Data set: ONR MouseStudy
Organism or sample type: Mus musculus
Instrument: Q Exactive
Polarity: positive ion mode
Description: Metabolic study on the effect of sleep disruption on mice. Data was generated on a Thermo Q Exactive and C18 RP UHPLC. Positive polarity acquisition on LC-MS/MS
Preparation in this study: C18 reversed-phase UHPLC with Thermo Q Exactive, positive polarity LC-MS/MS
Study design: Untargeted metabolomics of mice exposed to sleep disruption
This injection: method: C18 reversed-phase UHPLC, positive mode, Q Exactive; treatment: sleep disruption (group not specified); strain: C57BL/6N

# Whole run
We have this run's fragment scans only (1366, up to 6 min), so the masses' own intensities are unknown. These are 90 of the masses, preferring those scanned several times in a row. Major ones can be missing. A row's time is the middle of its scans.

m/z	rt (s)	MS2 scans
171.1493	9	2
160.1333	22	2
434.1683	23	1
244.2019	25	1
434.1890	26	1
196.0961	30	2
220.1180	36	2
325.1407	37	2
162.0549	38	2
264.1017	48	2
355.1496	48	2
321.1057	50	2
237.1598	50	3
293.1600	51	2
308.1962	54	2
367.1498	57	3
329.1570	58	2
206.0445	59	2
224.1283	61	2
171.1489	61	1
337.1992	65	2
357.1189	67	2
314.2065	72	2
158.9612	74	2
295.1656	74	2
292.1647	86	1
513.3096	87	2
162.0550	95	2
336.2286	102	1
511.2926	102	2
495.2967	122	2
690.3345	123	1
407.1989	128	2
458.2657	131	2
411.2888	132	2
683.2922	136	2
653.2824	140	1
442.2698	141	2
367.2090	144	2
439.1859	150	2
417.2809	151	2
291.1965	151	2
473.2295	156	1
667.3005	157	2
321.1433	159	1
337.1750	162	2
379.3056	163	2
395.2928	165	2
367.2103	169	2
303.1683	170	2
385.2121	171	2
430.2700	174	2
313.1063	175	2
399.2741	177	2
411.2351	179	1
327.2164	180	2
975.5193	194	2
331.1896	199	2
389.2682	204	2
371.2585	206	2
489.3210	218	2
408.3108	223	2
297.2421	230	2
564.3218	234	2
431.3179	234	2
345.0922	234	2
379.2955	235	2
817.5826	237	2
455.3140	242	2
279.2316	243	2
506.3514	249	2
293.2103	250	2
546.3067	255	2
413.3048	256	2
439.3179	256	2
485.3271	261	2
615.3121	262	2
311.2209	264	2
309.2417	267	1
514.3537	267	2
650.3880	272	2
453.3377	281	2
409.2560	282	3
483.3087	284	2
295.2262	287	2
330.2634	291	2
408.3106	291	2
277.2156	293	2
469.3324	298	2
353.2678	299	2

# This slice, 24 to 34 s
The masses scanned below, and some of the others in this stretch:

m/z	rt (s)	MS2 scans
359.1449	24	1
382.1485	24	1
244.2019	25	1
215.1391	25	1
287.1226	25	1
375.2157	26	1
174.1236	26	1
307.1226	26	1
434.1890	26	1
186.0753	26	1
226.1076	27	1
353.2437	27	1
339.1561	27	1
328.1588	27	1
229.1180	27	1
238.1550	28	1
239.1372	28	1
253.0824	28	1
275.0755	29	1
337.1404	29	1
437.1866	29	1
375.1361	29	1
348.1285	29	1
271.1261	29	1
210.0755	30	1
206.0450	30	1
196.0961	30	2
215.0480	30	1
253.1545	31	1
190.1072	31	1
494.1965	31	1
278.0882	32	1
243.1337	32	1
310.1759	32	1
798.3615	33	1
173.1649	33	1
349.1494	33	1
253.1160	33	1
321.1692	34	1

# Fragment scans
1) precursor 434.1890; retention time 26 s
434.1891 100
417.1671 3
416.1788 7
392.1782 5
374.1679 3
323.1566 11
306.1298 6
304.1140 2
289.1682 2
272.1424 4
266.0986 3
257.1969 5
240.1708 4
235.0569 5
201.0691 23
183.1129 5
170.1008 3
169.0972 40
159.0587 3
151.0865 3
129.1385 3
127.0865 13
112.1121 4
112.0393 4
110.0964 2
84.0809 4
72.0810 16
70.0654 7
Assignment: C17H32N5O4S2+; most likely C17H31N5O4S2 as [M+H]+. No structure assigned.
Assigned peaks: m/z 70.0654 C4H8N+; m/z 72.0810 C4H10N+; m/z 84.0809 C5H10N+; m/z 110.0964 C7H12N+; m/z 112.0393 C5H6NO2+; m/z 112.1121 C7H14N+; m/z 127.0865 C6H11N2O+; m/z 129.1385 C7H17N2+; m/z 151.0865 C8H11N2O+; m/z 159.0587 C6H11N2OS+; m/z 169.0972 C8H13N2O2+; m/z 183.1129 C9H15N2O2+; m/z 240.1708 C12H22N3O2+; m/z 257.1969 C12H25N4O2+; m/z 266.0986 C9H20N3O2S2+; m/z 272.1424 C12H22N3O2S+; m/z 304.1140 C12H22N3O2S2+; m/z 306.1298 C12H24N3O2S2+; m/z 323.1566 C12H27N4O2S2+; m/z 374.1679 C15H28N5O2S2+ loss of C2H4O2; m/z 392.1782 C15H30N5O3S2+ loss of C2H2O; m/z 416.1788 C17H30N5O3S2+ loss of H2O; m/z 434.1891 C17H32N5O4S2+ (precursor)

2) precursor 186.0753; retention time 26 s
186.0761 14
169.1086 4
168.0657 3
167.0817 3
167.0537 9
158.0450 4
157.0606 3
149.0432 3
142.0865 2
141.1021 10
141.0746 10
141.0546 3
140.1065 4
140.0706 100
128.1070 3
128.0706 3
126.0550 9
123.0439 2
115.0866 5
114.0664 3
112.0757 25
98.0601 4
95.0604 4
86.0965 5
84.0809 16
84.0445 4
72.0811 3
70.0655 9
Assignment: The ion is C8H12NO4+.
Assigned peaks: m/z 70.0655 C4H8N+; m/z 84.0445 C4H6NO+; m/z 84.0809 C5H10N+; m/z 86.0965 C5H12N+ loss of C3O4; m/z 112.0757 C6H10NO+ loss of C2H2O3; m/z 126.0550 C6H8NO2+ loss of C2H4O2; m/z 140.0706 C7H10NO2+ loss of CH2O2; m/z 186.0761 C8H12NO4+ (precursor)
Ranked candidates for C8H11NO4 [M+H]+: 1-(2-oxopropanoyl)pyrrolidine-2-carboxylic acid, CC(=O)C(=O)N1CCCC1C(=O)O, p=23%; other, p=77%

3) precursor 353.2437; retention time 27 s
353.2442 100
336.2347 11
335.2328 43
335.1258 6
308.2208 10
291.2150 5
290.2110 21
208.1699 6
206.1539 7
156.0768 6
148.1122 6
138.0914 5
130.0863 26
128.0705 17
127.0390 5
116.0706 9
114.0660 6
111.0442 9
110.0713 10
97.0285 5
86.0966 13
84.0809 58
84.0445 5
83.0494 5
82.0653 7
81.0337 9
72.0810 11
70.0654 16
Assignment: C19H33N2O4+; most likely C19H32N2O4 as [M+H]+. No structure assigned.
Assigned peaks: m/z 70.0654 C4H8N+; m/z 72.0810 C4H10N+; m/z 81.0337 C5H5O+; m/z 82.0653 C5H8N+; m/z 83.0494 C5H7O+; m/z 84.0445 C4H6NO+; m/z 84.0809 C5H10N+; m/z 86.0966 C5H12N+; m/z 97.0285 C5H5O2+; m/z 111.0442 C6H7O2+; m/z 116.0706 C5H10NO2+; m/z 127.0390 C6H7O3+; m/z 128.0705 C6H10NO2+; m/z 130.0863 C6H12NO2+; m/z 138.0914 C8H12NO+; m/z 148.1122 C10H14N+; m/z 206.1539 C13H20NO+; m/z 208.1699 C13H22NO+; m/z 290.2110 C18H28NO2+ loss of CH5NO2; m/z 308.2208 C18H30NO3+ loss of CH3NO; m/z 335.2328 C19H31N2O3+ loss of H2O; m/z 353.2442 C19H33N2O4+ (precursor)

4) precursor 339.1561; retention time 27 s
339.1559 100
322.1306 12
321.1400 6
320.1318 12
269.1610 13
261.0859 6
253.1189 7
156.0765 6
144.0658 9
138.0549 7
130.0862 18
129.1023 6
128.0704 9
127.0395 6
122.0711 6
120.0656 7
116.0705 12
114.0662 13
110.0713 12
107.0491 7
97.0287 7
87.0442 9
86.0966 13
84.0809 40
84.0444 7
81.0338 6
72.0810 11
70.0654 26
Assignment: Neutral losses: NH3 to 322.1306. Fragments with one fitting formula: 144.0658 C6H10NO3+, 120.0656 C4H10NO3+, 116.0705 C5H10NO2+, 87.0442 C4H7O2+, 86.0966 C5H12N+, 84.0809 C5H10N+, 84.0444 C4H6NO+, 72.0810 C4H10N+, 70.0654 C4H8N+. Often a marker: 86.0966 (leucine or isoleucine immonium), 84.0809 (lysine or pipecolate immonium), 84.0444 (glutamate or glutamine fragment); isomers are possible. Ranked ion formulas (unconfirmed): C16H23N2O6+, score 0.46.

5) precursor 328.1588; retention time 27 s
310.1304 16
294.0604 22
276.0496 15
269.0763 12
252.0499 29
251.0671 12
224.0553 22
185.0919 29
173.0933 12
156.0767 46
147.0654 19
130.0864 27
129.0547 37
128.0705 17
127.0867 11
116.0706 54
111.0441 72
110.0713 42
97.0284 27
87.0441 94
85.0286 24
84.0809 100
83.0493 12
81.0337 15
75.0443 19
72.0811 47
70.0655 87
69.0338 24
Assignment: The ion is C12H26NO9+. This scan alone may not settle the call.
Assigned peaks: m/z 69.0338 C4H5O+; m/z 75.0443 C3H7O2+; m/z 81.0337 C5H5O+; m/z 83.0493 C5H7O+; m/z 85.0286 C4H5O2+; m/z 87.0441 C4H7O2+; m/z 97.0284 C5H5O2+; m/z 111.0441 C6H7O2+; m/z 129.0547 C6H9O3+; m/z 147.0654 C6H11O4+

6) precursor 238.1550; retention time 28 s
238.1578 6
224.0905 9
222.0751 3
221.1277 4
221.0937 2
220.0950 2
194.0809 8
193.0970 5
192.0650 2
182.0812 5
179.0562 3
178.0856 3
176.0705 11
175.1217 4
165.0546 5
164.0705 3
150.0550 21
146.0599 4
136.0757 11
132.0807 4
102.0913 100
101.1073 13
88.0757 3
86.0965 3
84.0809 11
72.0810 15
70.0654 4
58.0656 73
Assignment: The ion is C12H20N3O2+.
Assigned peaks: m/z 58.0656 C3H8N+; m/z 70.0654 C4H8N+; m/z 72.0810 C4H10N+; m/z 84.0809 C5H10N+; m/z 101.1073 C5H13N2+; m/z 102.0913 C5H12NO+; m/z 132.0807 C9H10N+; m/z 136.0757 C8H10NO+; m/z 150.0550 C8H8NO2+ loss of C4H12N2; m/z 193.0970 C10H13N2O2+ loss of C2H7N; m/z 238.1578 C12H20N3O2+ (precursor)

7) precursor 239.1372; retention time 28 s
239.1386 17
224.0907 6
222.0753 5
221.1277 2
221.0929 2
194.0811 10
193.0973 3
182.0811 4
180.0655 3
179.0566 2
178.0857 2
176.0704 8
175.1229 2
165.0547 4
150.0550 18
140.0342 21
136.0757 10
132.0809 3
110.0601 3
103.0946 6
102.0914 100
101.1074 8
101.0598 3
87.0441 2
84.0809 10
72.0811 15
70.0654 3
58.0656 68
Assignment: Tentative composition C12H19N2O3+. This scan alone may not settle the call.
Assigned peaks: m/z 58.0656 C3H8N+; m/z 72.0811 C4H10N+; m/z 84.0809 C5H10N+; m/z 101.1074 C5H13N2+; m/z 102.0914 C5H12NO+; m/z 136.0757 C8H10NO+; m/z 140.0342 C6H6NO3+ loss of C6H13N; m/z 150.0550 C8H8NO2+ loss of C4H11NO; m/z 165.0547 C9H9O3+ loss of C3H10N2; m/z 176.0704 C10H10NO2+; m/z 182.0811 C9H12NO3+ loss of C3H7N; m/z 194.0811 C10H12NO3+ loss of C2H7N; m/z 239.1386 C12H19N2O3+ (precursor)

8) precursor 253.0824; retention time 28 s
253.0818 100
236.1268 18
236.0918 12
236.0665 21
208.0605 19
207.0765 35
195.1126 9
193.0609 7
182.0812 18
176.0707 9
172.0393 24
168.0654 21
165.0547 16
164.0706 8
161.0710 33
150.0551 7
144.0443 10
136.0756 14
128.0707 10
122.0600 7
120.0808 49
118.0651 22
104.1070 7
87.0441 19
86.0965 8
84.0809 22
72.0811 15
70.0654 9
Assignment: C11H13N2O5+; most likely C11H12N2O5 as [M+H]+. No structure assigned.
Assigned peaks: m/z 70.0654 C4H8N+; m/z 84.0809 C5H10N+; m/z 87.0441 C4H7O2+; m/z 118.0651 C8H8N+; m/z 120.0808 C8H10N+; m/z 122.0600 C7H8NO+; m/z 128.0707 C6H10NO2+; m/z 136.0756 C8H10NO+; m/z 144.0443 C9H6NO+; m/z 150.0551 C8H8NO2+; m/z 161.0710 C9H9N2O+ loss of C2H4O4; m/z 164.0706 C9H10NO2+ loss of C2H3NO3; m/z 165.0547 C9H9O3+ loss of C2H4N2O2; m/z 168.0654 C8H10NO3+ loss of C3H3NO2; m/z 172.0393 C10H6NO2+; m/z 176.0707 C10H10NO2+ loss of CH3NO3; m/z 182.0812 C9H12NO3+ loss of C2HNO2; m/z 193.0609 C9H9N2O3+ loss of C2H4O2; m/z 207.0765 C10H11N2O3+ loss of CH2O2; m/z 208.0605 C10H10NO4+ loss of CH3NO; m/z 253.0818 C11H13N2O5+ (precursor)

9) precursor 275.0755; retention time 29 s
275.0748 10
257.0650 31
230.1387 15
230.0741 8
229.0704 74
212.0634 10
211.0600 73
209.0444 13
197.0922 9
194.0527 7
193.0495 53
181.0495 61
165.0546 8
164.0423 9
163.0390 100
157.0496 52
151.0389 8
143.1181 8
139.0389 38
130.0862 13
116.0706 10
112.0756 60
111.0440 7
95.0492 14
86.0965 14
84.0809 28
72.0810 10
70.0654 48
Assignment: C10H12N4NaO4+; most likely C10H12N4O4 as [M+Na]+. No structure assigned. This scan alone may not settle the call.
Assigned peaks: m/z 70.0654 C4H8N+; m/z 72.0810 C4H10N+; m/z 84.0809 C5H10N+; m/z 95.0492 C6H7O+; m/z 111.0440 C6H7O2+; m/z 112.0756 C6H10NO+; m/z 116.0706 C5H10NO2+; m/z 139.0389 C7H7O3+; m/z 151.0389 C8H7O3+; m/z 211.0600 C9H8N4NaO+ loss of CH2O2 + H2O; m/z 229.0704 C9H10N4NaO2+ loss of CH2O2; m/z 257.0650 C10H10N4NaO3+ loss of H2O; m/z 275.0748 C10H12N4NaO4+ (precursor)
Ranked candidates for C10H12N4O4 [M+Na]+: Deoxyinosine, O=c1[nH]cnc2c1ncn2C1CC(O)C(CO)O1, p=23%; other, p=77%

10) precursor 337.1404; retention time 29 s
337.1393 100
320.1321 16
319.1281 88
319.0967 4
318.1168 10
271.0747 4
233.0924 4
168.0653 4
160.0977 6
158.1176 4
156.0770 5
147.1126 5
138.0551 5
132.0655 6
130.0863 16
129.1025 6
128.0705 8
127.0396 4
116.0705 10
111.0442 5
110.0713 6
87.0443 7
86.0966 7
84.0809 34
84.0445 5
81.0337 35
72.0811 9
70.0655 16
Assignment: Tentative composition C16H21N2O6+.
Assigned peaks: m/z 70.0655 C4H8N+; m/z 72.0811 C4H10N+; m/z 81.0337 C5H5O+; m/z 84.0445 C4H6NO+; m/z 84.0809 C5H10N+; m/z 86.0966 C5H12N+; m/z 87.0443 C4H7O2+; m/z 111.0442 C6H7O2+; m/z 116.0705 C5H10NO2+; m/z 127.0396 C6H7O3+; m/z 128.0705 C6H10NO2+; m/z 129.1025 C6H13N2O+; m/z 130.0863 C6H12NO2+; m/z 132.0655 C5H10NO3+; m/z 138.0551 C7H8NO2+; m/z 147.1126 C6H15N2O2+; m/z 158.1176 C8H16NO2+; m/z 160.0977 C7H14NO3+; m/z 168.0653 C8H10NO3+; m/z 233.0924 C12H13N2O3+; m/z 319.1281 C16H19N2O5+ loss of H2O; m/z 337.1393 C16H21N2O6+ (precursor)

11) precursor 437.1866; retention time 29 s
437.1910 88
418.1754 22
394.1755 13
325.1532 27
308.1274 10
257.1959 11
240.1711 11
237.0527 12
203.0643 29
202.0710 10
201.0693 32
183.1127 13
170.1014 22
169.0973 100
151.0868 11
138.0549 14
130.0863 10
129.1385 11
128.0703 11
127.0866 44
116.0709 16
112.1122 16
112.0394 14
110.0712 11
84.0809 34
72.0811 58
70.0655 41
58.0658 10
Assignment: Fragments with one fitting formula: 129.1385 C7H17N2+, 116.0709 C5H10NO2+, 112.1122 C7H14N+, 112.0394 C5H6NO2+, 84.0809 C5H10N+, 72.0811 C4H10N+, 70.0655 C4H8N+, 58.0658 C3H8N+. Often a marker: 84.0809 (lysine or pipecolate immonium), 70.0655 (proline immonium); isomers are possible.

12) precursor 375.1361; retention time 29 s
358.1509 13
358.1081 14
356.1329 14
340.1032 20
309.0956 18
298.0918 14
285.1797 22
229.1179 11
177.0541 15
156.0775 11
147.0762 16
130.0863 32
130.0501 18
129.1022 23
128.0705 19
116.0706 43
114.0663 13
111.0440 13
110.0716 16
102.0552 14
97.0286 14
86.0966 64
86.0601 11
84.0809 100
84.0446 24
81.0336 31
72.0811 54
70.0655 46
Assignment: Neutral losses: NH3 to 358.1081. Ranked ion formulas (unconfirmed): C19H23N2O4S+, score 0.67; C22H19N2O4+, score 0.12. The first would be C19H22N2O4S as [M+H]+. If C19H23N2O4S+: peaks explained: 298.0918 C17H16NO2S+, 229.1179 C10H17N2O4+, 177.0541 C10H9O3+, 147.0762 C5H11N2O3+, 130.0863 C6H12NO2+, 130.0501 C5H8NO3+, 129.1022 C6H13N2O+, 128.0705 C6H10NO2+, 116.0706 C5H10NO2+, 111.0440 C6H7O2+, 102.0552 C4H8NO2+, 97.0286 C5H5O2+, 86.0966 C5H12N+, 86.0601 C4H8NO+, 84.0809 C5H10N+, 84.0446 C4H6NO+, 81.0336 C5H5O+, 72.0811 C4H10N+, 70.0655 C4H8N+.

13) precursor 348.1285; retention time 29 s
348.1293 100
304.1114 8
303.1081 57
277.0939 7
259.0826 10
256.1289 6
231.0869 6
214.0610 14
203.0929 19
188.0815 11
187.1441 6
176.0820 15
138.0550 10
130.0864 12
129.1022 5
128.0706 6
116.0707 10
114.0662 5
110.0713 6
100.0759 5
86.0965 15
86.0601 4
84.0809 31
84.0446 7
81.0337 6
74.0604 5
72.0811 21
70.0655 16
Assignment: The ion is C14H22NO9+. This scan alone may not settle the call.
Assigned peaks: m/z 81.0337 C5H5O+; m/z 176.0820 C11H12O2+•; m/z 203.0929 C9H15O5+; m/z 214.0610 C13H10O3+•; m/z 231.0869 C10H15O6+; m/z 256.1289 C13H20O5+•; m/z 259.0826 C11H15O7+ loss of C3H7NO2; m/z 303.1081 C13H19O8+ loss of CH3NO; m/z 348.1293 C14H22NO9+ (precursor)

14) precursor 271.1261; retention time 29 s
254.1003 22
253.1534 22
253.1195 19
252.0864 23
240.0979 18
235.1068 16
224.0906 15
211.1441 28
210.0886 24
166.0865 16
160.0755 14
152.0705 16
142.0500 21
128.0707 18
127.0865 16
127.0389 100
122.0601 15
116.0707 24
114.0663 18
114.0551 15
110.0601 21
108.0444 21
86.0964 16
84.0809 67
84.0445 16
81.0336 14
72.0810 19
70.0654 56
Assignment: Neutral losses: NH3 to 254.1003. Fragments with one fitting formula: 116.0707 C5H10NO2+, 114.0551 C5H8NO2+, 86.0964 C5H12N+, 84.0809 C5H10N+, 84.0445 C4H6NO+, 72.0810 C4H10N+, 70.0654 C4H8N+. Often a marker: 86.0964 (leucine or isoleucine immonium), 84.0809 (lysine or pipecolate immonium), 84.0445 (glutamate or glutamine fragment); isomers are possible.

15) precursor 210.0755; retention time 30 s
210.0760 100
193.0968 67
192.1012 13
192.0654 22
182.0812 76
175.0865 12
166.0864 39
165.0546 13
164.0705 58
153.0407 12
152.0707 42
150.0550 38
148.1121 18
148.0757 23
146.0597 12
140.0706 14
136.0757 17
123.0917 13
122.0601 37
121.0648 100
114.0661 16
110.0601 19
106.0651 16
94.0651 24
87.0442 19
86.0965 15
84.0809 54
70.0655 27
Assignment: C10H12NO4+; most likely C10H11NO4 as [M+H]+. No structure assigned.
Assigned peaks: m/z 70.0655 C4H8N+; m/z 87.0442 C4H7O2+; m/z 94.0651 C6H8N+; m/z 106.0651 C7H8N+; m/z 110.0601 C6H8NO+; m/z 121.0648 C8H9O+ loss of C2H3NO3; m/z 122.0601 C7H8NO+ loss of C3H4O3; m/z 136.0757 C8H10NO+ loss of C2H2O3; m/z 140.0706 C7H10NO2+ loss of C3H2O2; m/z 146.0597 C9H8NO+ loss of CH2O2 + H2O; m/z 148.0757 C9H10NO+ loss of CH2O3; m/z 150.0550 C8H8NO2+ loss of C2H4O2; m/z 152.0707 C8H10NO2+ loss of C2H2O2; m/z 164.0705 C9H10NO2+ loss of CH2O2; m/z 165.0546 C9H9O3+ loss of CH3NO; m/z 166.0864 C9H12NO2+ loss of CO2; m/z 182.0812 C9H12NO3+ loss of CO; m/z 192.0654 C10H10NO3+ loss of H2O; m/z 210.0760 C10H12NO4+ (precursor)

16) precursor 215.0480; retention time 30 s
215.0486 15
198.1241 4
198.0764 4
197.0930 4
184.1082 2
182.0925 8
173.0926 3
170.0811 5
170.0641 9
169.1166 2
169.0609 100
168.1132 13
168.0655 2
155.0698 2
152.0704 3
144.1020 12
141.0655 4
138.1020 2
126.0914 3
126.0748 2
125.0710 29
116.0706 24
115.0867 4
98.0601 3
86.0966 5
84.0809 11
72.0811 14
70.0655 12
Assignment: Tentative composition C8H11N2O3S+. This spectrum alone may not be enough to confirm it.
Assigned peaks: m/z 70.0655 C4H8N+; m/z 84.0809 C5H10N+; m/z 115.0867 C5H11N2O+ loss of C3O2S; m/z 116.0706 C5H10NO2+ loss of C3HNOS; m/z 125.0710 C6H9N2O+ loss of C2H2O2S; m/z 169.0609 C7H9N2O3+ loss of CH2S; m/z 215.0486 C8H11N2O3S+ (precursor)

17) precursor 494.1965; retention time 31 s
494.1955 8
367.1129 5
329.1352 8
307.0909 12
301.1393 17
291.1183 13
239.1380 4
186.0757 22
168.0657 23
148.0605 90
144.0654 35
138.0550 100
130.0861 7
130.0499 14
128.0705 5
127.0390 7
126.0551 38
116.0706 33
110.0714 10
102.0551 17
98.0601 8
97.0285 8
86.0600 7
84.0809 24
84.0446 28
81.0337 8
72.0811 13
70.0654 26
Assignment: [M+H]+ of C19H31N3O12; a weak lead is CC(=O)NC1C(O)OC(CO)C(O)C1OC(C)C(=O)NC(C)C(=O)NC(CCC(=O)O)C(=O)O or something close to it.
Assigned peaks: m/z 70.0654 C4H8N+; m/z 72.0811 C4H10N+; m/z 81.0337 C5H5O+; m/z 84.0446 C4H6NO+; m/z 84.0809 C5H10N+; m/z 86.0600 C4H8NO+; m/z 97.0285 C5H5O2+; m/z 98.0601 C5H8NO+; m/z 102.0551 C4H8NO2+; m/z 110.0714 C5H8N3+; m/z 116.0706 C5H10NO2+; m/z 126.0551 C6H8NO2+; m/z 127.0390 C6H7O3+; m/z 128.0705 C6H10NO2+; m/z 130.0499 C5H8NO3+; m/z 130.0861 C6H12NO2+; m/z 138.0550 C7H8NO2+; m/z 144.0654 C6H10NO3+; m/z 148.0605 C5H10NO4+; m/z 168.0657 C8H10NO3+; m/z 186.0757 C8H12NO4+; m/z 239.1380 C12H19N2O3+; m/z 291.1183 C11H19N2O7+; m/z 301.1393 C13H21N2O6+; m/z 307.0909 C11H17NO9+•; m/z 329.1352 C14H21N2O7+; m/z 367.1129 C16H19N2O8+; m/z 494.1955 C19H32N3O12+ (precursor)

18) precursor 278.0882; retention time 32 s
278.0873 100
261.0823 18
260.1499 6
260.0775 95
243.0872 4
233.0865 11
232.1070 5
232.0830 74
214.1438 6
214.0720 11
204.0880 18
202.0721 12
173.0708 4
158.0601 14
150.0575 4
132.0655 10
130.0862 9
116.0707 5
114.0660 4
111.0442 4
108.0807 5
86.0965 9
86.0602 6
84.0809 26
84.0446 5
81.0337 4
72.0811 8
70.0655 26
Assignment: Neutral losses: H2O to 260.0775, CH2O2 to 232.0830, CH2O2 + H2O to 214.0720, C2H2O3 to 204.0880. Fragments with one fitting formula: 132.0655 C5H10NO3+, 116.0707 C5H10NO2+, 108.0807 C7H10N+, 86.0965 C5H12N+, 86.0602 C4H8NO+, 84.0809 C5H10N+, 72.0811 C4H10N+, 70.0655 C4H8N+. Often a marker: 84.0809 (lysine or pipecolate immonium), 70.0655 (proline immonium); isomers are possible. Ranked ion formulas (unconfirmed): C10H16NO8+, score 0.36; C11H20NO3S2+, score 0.10.

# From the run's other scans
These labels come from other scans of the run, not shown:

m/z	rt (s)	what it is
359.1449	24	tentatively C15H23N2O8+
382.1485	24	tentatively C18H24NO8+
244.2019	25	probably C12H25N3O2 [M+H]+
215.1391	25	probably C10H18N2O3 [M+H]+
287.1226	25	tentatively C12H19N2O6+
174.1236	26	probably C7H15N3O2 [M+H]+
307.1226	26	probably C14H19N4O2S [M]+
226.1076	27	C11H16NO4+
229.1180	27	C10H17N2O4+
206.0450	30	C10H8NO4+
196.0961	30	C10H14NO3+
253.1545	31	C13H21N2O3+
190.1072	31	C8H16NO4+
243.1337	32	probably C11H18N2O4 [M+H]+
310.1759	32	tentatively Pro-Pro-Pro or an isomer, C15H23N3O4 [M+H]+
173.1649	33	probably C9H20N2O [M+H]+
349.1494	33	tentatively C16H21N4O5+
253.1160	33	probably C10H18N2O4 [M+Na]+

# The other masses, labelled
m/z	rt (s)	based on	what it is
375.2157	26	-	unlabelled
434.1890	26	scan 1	probably C17H31N5O4S2 [M+H]+
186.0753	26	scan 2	C8H12NO4+
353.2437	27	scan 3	probably C19H32N2O4 [M+H]+
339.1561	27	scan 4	unlabelled
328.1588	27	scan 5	probably C12H26NO9+
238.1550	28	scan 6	C12H20N3O2+
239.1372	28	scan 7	tentatively C12H19N2O3+
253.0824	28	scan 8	probably C11H12N2O5 [M+H]+
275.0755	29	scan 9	probably C10H12N4O4 [M+Na]+
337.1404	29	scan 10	tentatively C16H21N2O6+
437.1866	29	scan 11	unlabelled
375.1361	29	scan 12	unlabelled
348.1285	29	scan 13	probably C14H22NO9+
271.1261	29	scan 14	unlabelled
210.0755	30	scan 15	probably C10H11NO4 [M+H]+
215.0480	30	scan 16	tentatively C8H11N2O3S+
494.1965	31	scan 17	tentatively CC(=O)NC1C(O)OC(CO)C(O)C1OC(C)C(=O)NC(C)C(=O)NC(CCC(=O)O)C(=O)O or an isomer, C19H31N3O12 [M+H]+
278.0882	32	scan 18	unlabelled
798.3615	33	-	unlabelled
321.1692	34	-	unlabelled